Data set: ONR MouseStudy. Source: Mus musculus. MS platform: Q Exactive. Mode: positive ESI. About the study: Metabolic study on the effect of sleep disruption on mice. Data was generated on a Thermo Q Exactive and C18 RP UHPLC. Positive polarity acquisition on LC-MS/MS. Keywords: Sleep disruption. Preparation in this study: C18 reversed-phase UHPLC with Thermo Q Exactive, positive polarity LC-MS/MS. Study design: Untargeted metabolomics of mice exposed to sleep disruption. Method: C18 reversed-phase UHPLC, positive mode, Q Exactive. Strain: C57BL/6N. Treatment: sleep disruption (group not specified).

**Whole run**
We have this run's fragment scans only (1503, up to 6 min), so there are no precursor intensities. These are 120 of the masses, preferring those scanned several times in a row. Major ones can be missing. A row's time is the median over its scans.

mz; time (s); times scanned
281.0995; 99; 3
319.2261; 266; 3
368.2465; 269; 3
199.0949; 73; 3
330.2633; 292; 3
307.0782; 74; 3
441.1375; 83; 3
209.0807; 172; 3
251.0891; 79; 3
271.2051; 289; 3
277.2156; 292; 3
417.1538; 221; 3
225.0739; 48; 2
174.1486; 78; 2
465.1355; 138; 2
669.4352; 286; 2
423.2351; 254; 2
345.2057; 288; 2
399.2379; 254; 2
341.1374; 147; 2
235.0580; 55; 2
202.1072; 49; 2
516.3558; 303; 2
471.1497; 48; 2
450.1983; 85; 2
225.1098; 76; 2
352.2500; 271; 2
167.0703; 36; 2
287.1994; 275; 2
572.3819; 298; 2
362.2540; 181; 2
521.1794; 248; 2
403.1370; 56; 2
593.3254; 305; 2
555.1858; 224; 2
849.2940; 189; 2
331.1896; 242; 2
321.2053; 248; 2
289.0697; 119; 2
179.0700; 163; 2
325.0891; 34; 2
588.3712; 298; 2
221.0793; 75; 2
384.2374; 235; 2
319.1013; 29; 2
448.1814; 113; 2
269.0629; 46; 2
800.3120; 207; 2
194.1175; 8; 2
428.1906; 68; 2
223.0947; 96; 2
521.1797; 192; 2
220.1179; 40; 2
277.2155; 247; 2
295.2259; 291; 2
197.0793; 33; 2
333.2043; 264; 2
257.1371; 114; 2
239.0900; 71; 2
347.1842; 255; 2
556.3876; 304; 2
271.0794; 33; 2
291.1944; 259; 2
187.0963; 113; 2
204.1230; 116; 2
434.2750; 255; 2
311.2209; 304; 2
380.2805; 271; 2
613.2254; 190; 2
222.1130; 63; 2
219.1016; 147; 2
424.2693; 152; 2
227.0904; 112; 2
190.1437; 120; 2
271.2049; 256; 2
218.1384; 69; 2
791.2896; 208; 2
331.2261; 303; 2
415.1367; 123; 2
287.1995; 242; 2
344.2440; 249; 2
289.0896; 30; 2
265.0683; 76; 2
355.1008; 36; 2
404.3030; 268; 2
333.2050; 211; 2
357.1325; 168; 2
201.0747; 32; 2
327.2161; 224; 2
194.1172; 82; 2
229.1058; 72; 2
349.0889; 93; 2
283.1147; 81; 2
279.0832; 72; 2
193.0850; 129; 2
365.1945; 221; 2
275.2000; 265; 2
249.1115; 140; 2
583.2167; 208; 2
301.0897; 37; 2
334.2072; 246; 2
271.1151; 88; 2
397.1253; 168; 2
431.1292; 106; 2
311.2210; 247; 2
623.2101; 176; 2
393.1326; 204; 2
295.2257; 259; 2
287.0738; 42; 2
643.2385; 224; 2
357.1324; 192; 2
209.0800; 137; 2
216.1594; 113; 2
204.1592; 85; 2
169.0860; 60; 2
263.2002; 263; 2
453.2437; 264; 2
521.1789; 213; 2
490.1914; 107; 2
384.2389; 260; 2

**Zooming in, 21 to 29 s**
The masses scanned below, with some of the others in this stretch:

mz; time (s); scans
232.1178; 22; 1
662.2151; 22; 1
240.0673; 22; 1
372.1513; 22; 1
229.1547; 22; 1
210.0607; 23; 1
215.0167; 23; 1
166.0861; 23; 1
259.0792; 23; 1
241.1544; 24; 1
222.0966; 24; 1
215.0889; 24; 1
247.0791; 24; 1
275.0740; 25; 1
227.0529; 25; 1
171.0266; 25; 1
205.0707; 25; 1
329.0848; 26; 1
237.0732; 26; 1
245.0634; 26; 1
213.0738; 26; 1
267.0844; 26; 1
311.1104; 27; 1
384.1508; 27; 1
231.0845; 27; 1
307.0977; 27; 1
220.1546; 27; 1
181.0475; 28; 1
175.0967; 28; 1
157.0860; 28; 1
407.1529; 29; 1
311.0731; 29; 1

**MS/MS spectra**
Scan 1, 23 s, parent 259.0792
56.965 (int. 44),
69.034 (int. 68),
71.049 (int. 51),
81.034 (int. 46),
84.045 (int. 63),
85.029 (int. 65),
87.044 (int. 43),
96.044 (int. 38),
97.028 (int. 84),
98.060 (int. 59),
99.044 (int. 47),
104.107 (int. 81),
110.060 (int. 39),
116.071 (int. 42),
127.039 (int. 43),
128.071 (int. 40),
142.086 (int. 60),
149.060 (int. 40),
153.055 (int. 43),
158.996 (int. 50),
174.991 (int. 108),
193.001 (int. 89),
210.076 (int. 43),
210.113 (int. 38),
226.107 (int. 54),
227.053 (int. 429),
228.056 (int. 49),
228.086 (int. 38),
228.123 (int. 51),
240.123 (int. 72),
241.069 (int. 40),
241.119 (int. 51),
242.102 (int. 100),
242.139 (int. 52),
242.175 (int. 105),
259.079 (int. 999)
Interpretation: Ion formula C9H16NaO7+; adduct and structure open. A better scan would help confirm this.

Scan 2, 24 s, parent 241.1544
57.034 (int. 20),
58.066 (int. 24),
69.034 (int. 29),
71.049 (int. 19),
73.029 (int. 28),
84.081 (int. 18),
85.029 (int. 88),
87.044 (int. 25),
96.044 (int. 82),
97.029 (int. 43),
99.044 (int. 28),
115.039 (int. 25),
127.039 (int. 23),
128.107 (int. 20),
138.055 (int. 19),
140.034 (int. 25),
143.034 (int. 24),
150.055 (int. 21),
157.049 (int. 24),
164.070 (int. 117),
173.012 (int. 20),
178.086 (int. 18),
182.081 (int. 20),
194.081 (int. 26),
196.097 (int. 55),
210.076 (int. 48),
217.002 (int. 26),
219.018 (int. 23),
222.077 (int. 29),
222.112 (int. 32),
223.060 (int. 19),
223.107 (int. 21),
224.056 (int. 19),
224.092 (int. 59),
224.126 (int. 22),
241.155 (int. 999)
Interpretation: Neutral losses: C2H7N to 196.097, C3H9N to 182.081. Candidate ion formulas, none certain: C12H21N2O3+, score 0.56. Top candidate: [M+H]+ of C12H20N2O3. Under C12H21N2O3+: assigned product ions: 196.097 C10H14NO3+, 182.081 C9H12NO3+, 178.086 C10H12NO2+, 164.070 C9H10NO2+, 140.034 C6H6NO3+, 138.055 C7H8NO2+, 128.107 C7H14NO+, 127.039 C6H7O3+, 115.039 C5H7O3+, 99.044 C5H7O2+, 97.029 C5H5O2+, 96.044 C5H6NO+, 87.044 C4H7O2+, 85.029 C4H5O2+, 84.081 C5H10N+, 73.029 C3H5O2+, 71.049 C4H7O+, 69.034 C4H5O+, 58.066 C3H8N+, 57.034 C3H5O+. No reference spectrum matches.

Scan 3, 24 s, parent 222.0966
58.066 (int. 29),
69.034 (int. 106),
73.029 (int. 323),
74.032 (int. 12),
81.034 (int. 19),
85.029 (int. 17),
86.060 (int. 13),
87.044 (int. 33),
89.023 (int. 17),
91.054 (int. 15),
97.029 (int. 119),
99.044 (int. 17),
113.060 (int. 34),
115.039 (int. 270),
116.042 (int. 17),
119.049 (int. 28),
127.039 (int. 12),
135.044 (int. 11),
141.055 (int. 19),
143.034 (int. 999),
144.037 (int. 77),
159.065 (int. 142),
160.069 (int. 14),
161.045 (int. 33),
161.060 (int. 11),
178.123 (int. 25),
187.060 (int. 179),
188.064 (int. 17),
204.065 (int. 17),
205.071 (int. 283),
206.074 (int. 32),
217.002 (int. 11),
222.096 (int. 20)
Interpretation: Likely formula C8H12O6 ([M+NH4]+, ion C8H16NO6+). (p = 1.00).
Annotated peaks: 222.096 precursor; 205.071 C8H13O6+ (loss of NH3); 187.060 C8H11O5+ (loss of H2O + NH3); 159.065 C7H11O4+ (loss of CH5NO2); 143.034 C6H7O4+; 115.039 C5H7O3+; 97.029 C5H5O2+; 73.029 C3H5O2+; 69.034 C4H5O+

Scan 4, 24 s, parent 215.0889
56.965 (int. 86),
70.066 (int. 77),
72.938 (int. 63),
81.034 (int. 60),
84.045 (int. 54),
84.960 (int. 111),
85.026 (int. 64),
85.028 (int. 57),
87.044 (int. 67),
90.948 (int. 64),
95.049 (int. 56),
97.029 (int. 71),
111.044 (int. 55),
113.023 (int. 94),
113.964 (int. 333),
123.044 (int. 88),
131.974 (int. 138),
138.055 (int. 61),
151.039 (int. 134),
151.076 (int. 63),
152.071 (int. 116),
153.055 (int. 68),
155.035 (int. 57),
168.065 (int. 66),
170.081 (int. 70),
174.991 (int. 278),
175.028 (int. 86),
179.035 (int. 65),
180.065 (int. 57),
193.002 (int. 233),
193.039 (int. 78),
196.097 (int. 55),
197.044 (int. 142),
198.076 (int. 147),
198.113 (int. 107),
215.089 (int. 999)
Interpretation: Low-mass fragments fit 87.044 C4H7O2+, 84.045 C4H6NO+, 70.066 C4H8N+. Commonly read as 84.045 (glutamate or glutamine fragment), 70.066 (proline immonium), though other structures fit. No confident formula. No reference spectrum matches.

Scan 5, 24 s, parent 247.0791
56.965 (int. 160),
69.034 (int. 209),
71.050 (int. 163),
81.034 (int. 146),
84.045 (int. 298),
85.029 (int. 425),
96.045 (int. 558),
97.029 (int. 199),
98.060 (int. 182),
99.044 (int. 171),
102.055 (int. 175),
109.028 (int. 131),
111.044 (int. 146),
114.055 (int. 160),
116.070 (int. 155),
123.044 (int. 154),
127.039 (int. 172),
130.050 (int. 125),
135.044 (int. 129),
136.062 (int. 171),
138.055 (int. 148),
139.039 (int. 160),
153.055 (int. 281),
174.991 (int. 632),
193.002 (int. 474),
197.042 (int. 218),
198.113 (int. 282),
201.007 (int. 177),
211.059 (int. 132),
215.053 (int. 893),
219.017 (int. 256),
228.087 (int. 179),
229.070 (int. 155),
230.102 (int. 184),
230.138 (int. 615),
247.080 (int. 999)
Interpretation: Tentative composition C9H12N4NaO3+. This ion alone may not settle the call. (p = 0.76).
Annotated peaks: 247.080 precursor; 229.070 C9H10N4NaO2+ (loss of H2O); 215.053 C8H8N4NaO2+ (loss of CH4O); 139.039 C7H7O3+; 138.055 C7H8NO2+; 130.050 C5H8NO3+; 127.039 C6H7O3+; 123.044 C7H7O2+; 116.070 C5H10NO2+; 114.055 C5H8NO2+; 111.044 C6H7O2+; 109.028 C6H5O2+; 102.055 C4H8NO2+; 99.044 C5H7O2+; 98.060 C5H8NO+; 97.029 C5H5O2+; 96.045 C5H6NO+; 85.029 C4H5O2+; 84.045 C4H6NO+; 81.034 C5H5O+; 71.050 C4H7O+; 69.034 C4H5O+

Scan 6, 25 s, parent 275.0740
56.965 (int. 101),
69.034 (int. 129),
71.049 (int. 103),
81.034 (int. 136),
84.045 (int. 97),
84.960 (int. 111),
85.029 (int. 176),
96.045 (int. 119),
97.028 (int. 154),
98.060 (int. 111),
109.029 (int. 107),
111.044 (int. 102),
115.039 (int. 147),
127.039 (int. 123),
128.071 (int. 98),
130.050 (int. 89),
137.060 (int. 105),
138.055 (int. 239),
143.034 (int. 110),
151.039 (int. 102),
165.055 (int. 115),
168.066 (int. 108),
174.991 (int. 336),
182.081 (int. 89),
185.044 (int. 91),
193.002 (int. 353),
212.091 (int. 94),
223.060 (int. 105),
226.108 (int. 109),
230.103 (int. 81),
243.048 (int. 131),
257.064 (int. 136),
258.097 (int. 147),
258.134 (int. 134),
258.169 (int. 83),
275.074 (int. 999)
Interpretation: Tentative composition C9H16NaO8+. This ion alone may not settle the call.

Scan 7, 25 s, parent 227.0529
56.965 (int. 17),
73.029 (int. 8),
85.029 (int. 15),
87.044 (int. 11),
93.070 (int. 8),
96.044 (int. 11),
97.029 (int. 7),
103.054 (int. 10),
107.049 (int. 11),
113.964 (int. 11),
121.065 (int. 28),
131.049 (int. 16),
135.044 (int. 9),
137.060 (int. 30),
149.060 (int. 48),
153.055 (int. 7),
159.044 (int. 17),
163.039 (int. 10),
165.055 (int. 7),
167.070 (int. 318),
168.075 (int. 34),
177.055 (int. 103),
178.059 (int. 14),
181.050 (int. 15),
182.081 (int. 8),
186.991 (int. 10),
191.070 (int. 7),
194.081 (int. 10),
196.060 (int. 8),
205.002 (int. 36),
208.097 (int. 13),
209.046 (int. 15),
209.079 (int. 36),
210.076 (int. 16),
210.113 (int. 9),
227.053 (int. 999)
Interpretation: Elutes with scan 3, and the two masses fit one molecule, C8H12O6, as [M+NH4]+ there and [M+Na]+ here. So this ion is probably C8H12NaO6+.

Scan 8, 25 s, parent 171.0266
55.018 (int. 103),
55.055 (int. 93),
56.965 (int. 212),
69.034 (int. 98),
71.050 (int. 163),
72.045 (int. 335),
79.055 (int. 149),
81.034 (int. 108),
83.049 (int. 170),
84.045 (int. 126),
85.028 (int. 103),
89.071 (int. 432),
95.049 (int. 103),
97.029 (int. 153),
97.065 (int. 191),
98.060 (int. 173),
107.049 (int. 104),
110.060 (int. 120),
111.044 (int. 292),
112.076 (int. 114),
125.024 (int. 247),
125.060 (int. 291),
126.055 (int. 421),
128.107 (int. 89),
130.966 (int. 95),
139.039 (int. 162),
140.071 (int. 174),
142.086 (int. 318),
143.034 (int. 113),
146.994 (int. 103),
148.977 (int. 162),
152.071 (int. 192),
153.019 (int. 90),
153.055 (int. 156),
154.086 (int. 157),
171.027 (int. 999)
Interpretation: Tentative composition C5H8NaO5+. The call may need more than this one scan. Much of the strong signal is not assigned to this ion.

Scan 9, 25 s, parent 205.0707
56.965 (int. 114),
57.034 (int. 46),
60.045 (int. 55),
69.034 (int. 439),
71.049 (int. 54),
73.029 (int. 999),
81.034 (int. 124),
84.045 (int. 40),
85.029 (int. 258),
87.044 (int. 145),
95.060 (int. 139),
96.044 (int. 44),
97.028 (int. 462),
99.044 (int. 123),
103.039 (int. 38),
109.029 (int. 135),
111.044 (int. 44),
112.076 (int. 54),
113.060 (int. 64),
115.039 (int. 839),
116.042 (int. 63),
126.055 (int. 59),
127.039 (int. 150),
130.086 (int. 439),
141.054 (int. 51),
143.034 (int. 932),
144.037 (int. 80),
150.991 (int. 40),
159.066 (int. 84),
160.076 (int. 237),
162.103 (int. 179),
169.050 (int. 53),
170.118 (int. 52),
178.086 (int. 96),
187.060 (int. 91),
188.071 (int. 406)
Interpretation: Elutes with scan 3, and together they fit one molecule, C8H12O6, as [M+NH4]+ there and [M+H]+ here. That would make the ion C8H13O6+.
Annotated peaks: 187.060 C8H11O5+ (loss of H2O); 169.050 C8H9O4+ (loss of 2 H2O); 159.066 C7H11O4+ (loss of CH2O2); 143.034 C6H7O4+ (loss of C2H6O2); 141.054 C7H9O3+ (loss of CH2O2 + H2O); 127.039 C6H7O3+ (loss of C2H6O3); 115.039 C5H7O3+ (loss of C3H6O3); 113.060 C6H9O2+ (loss of C2H4O4); 111.044 C6H7O2+ (loss of C2H6O4); 109.029 C6H5O2+; 99.044 C5H7O2+; 97.028 C5H5O2+; 87.044 C4H7O2+; 85.029 C4H5O2+; 81.034 C5H5O+; 73.029 C3H5O2+; 71.049 C4H7O+; 69.034 C4H5O+; 57.034 C3H5O+

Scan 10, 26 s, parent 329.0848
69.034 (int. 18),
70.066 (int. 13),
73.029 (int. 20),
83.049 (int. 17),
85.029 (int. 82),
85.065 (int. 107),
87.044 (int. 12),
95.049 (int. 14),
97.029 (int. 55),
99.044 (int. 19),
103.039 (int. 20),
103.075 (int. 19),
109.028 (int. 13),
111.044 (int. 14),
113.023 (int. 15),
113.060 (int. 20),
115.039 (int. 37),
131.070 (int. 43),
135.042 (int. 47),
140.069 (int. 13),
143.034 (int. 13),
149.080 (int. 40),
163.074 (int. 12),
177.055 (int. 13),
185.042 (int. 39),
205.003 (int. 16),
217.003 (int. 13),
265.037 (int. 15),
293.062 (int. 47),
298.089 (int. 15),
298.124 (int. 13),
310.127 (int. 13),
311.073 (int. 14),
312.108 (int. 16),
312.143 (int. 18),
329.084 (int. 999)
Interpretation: Low-mass fragments fit 115.039 C5H7O3+, 113.023 C5H5O3+, 103.039 C4H7O3+, 87.044 C4H7O2+, 85.029 C4H5O2+, 73.029 C3H5O2+, 70.066 C4H8N+. Candidate ion formulas, none certain: C13H12F3N4O3+, score 0.34. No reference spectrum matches.

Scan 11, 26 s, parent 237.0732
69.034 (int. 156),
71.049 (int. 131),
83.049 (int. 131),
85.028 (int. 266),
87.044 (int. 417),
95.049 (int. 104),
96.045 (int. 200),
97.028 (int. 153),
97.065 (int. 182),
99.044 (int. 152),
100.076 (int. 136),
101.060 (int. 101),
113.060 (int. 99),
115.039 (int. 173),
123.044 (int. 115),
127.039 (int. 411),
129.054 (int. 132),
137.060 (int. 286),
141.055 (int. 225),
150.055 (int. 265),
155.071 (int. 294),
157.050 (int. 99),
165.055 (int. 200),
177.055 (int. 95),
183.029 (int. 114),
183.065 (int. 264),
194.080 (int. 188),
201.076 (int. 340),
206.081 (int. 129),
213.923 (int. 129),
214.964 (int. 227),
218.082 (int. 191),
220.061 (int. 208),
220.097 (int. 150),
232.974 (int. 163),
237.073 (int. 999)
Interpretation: Ion formula C10H14NaO5+; adduct and structure open. This ion alone may not settle the call. (p = 0.93).
Annotated peaks: 237.073 precursor; 201.076 C9H13O5+ (loss of CHNa); 183.065 C9H11O4+ (loss of CH3NaO); 177.055 C10H9O3+; 165.055 C9H9O3+; 157.050 C7H9O4+ (loss of C3H5NaO); 155.071 C8H11O3+ (loss of C2H3NaO2); 141.055 C7H9O3+ (loss of C3H5NaO2); 137.060 C8H9O2+; 129.054 C6H9O3+; 127.039 C6H7O3+; 123.044 C7H7O2+; 115.039 C5H7O3+; 113.060 C6H9O2+; 101.060 C5H9O2+; 99.044 C5H7O2+; 97.065 C6H9O+; 97.028 C5H5O2+; 95.049 C6H7O+; 87.044 C4H7O2+; 85.028 C4H5O2+; 83.049 C5H7O+; 71.049 C4H7O+; 69.034 C4H5O+

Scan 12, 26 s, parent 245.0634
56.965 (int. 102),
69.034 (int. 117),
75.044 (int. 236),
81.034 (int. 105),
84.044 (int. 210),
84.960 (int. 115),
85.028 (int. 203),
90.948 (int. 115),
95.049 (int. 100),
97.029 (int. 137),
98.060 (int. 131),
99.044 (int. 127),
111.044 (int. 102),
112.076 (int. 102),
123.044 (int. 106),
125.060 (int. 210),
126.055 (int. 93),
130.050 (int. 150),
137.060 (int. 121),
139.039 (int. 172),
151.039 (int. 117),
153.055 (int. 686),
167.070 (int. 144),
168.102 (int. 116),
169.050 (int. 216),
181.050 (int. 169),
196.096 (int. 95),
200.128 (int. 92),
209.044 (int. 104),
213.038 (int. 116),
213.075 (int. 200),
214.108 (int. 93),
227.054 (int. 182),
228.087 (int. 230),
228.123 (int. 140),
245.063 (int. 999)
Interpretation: Neutral losses: CH4O to 213.038. Low-mass fragments fit 85.028 C4H5O2+, 84.044 C4H6NO+, 75.044 C3H7O2+, 69.034 C4H5O+. Commonly read as 84.044 (glutamate or glutamine fragment), though other structures fit. No confident formula. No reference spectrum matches.

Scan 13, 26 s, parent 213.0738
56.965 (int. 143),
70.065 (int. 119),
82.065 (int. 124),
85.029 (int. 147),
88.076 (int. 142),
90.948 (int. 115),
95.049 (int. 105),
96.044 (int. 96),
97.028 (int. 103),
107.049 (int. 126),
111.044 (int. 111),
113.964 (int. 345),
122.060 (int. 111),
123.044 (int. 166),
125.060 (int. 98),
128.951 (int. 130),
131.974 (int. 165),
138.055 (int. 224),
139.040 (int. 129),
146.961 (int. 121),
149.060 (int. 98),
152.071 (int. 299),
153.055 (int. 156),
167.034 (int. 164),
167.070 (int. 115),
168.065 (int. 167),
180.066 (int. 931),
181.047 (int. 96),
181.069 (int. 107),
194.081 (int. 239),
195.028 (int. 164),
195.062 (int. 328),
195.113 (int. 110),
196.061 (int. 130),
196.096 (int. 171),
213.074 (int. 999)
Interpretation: Neutral losses: H2O to 195.062, CH4O to 181.047. Low-mass fragments fit 139.040 C7H7O3+, 85.029 C4H5O2+, 82.065 C5H8N+, 70.065 C4H8N+. No confident formula. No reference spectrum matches.

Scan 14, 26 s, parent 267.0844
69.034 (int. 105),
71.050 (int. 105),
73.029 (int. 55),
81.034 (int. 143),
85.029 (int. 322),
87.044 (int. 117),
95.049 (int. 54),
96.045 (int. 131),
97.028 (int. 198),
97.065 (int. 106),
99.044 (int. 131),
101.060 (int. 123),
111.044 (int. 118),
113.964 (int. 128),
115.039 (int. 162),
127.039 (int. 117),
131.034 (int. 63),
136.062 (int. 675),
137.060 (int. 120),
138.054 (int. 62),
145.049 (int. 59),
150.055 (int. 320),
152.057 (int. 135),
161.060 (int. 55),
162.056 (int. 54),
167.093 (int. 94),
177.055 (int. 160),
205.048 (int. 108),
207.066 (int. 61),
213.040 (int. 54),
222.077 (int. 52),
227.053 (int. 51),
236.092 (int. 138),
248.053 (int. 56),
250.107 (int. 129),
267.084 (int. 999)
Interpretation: Low-mass fragments fit 115.039 C5H7O3+, 87.044 C4H7O2+, 85.029 C4H5O2+, 73.029 C3H5O2+, 71.050 C4H7O+, 69.034 C4H5O+. No confident formula. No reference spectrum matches.

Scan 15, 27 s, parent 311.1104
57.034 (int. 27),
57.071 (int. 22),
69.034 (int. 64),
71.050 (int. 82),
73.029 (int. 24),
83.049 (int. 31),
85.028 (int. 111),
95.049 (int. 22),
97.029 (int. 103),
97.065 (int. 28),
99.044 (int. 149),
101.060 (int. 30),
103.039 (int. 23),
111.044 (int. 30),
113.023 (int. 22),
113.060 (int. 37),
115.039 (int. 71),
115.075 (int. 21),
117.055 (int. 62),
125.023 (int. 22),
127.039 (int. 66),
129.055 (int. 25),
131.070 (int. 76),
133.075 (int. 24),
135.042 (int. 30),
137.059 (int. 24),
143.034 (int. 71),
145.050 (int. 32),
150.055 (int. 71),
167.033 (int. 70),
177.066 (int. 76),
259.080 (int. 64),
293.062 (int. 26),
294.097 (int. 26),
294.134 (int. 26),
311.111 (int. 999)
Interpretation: Low-mass fragments fit 133.075 C8H9N2+, 117.055 C5H9O3+, 115.039 C5H7O3+, 113.023 C5H5O3+, 103.039 C4H7O3+, 85.028 C4H5O2+, 73.029 C3H5O2+, 71.050 C4H7O+, 69.034 C4H5O+, 57.071 C4H9+, 57.034 C3H5O+. No confident formula. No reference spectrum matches.

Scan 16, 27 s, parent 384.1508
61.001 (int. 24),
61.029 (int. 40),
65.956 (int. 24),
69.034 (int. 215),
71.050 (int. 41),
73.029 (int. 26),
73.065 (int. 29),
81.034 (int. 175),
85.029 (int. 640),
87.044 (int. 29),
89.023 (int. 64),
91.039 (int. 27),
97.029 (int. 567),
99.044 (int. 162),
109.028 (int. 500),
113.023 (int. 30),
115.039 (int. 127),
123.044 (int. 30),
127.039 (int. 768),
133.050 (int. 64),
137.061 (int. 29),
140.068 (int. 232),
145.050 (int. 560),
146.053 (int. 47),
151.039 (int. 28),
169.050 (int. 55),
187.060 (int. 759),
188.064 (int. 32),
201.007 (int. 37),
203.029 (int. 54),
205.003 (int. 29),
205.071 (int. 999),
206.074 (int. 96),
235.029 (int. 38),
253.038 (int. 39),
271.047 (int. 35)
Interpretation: Likely formula C14H22O11 ([M+NH4]+, ion C14H26NO11+). (p = 0.94).
Annotated peaks: 205.071 C8H13O6+; 187.060 C8H11O5+; 169.050 C8H9O4+; 145.050 C6H9O4+; 133.050 C5H9O4+; 127.039 C6H7O3+; 115.039 C5H7O3+; 109.028 C6H5O2+; 99.044 C5H7O2+; 97.029 C5H5O2+; 89.023 C3H5O3+; 85.029 C4H5O2+; 81.034 C5H5O+; 71.050 C4H7O+; 69.034 C4H5O+; 61.029 C2H5O2+

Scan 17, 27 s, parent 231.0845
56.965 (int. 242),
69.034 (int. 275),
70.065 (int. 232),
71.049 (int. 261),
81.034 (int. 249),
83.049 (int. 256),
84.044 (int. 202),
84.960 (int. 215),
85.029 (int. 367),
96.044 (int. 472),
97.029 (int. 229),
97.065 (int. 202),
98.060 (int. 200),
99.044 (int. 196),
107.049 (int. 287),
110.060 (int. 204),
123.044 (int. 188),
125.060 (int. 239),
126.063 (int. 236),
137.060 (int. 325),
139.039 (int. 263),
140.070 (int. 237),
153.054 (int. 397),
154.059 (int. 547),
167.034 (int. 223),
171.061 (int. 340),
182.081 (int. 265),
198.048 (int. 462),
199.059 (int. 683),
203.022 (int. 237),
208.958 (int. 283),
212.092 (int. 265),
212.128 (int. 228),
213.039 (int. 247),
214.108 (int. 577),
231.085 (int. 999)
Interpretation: Neutral losses: CH4O to 199.059. Low-mass fragments fit 85.029 C4H5O2+, 84.044 C4H6NO+, 70.065 C4H8N+. Commonly read as 84.044 (glutamate or glutamine fragment), 70.065 (proline immonium), though other structures fit. No confident formula. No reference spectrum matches.

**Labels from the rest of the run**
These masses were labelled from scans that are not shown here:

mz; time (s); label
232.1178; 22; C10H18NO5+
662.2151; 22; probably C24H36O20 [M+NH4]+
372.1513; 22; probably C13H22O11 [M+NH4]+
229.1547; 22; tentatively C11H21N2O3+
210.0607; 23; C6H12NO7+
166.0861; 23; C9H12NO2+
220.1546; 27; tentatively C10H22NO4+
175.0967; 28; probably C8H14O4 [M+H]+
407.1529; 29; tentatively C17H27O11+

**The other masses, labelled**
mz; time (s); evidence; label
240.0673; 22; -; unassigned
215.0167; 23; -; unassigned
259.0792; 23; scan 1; probably C9H16NaO7+
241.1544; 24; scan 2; unassigned
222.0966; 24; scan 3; probably C8H12O6 [M+NH4]+
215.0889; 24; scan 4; unassigned
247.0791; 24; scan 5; tentatively C9H12N4NaO3+
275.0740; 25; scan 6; tentatively C9H16NaO8+
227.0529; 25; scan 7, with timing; probably [M+Na]+ of the molecule that gives 222.0966 (C8H12O6)
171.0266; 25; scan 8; tentatively C5H8NaO5+ (the spectrum may be mixed)
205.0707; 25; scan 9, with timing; probably [M+H]+ of the molecule that gives 222.0966 (C8H12O6)
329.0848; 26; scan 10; unassigned
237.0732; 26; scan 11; probably C10H14NaO5+
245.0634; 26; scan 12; unassigned
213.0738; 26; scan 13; unassigned
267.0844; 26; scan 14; unassigned
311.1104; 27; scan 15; unassigned
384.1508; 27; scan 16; probably C14H22O11 [M+NH4]+
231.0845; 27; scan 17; unassigned
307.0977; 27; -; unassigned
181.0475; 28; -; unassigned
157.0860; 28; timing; probably [M+H-H2O]+ of the molecule that gives 175.0967 (C8H14O4)
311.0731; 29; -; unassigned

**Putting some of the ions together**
- At 24 s, 3 masses probably come from one molecule, C8H12O6: 222.0966 [M+NH4]+, 205.0707 [M+H]+ and 227.0529 [M+Na]+.
- At 28 s, 2 masses probably come from one molecule, C8H14O4: 175.0967 [M+H]+ and 157.0860 [M+H-H2O]+.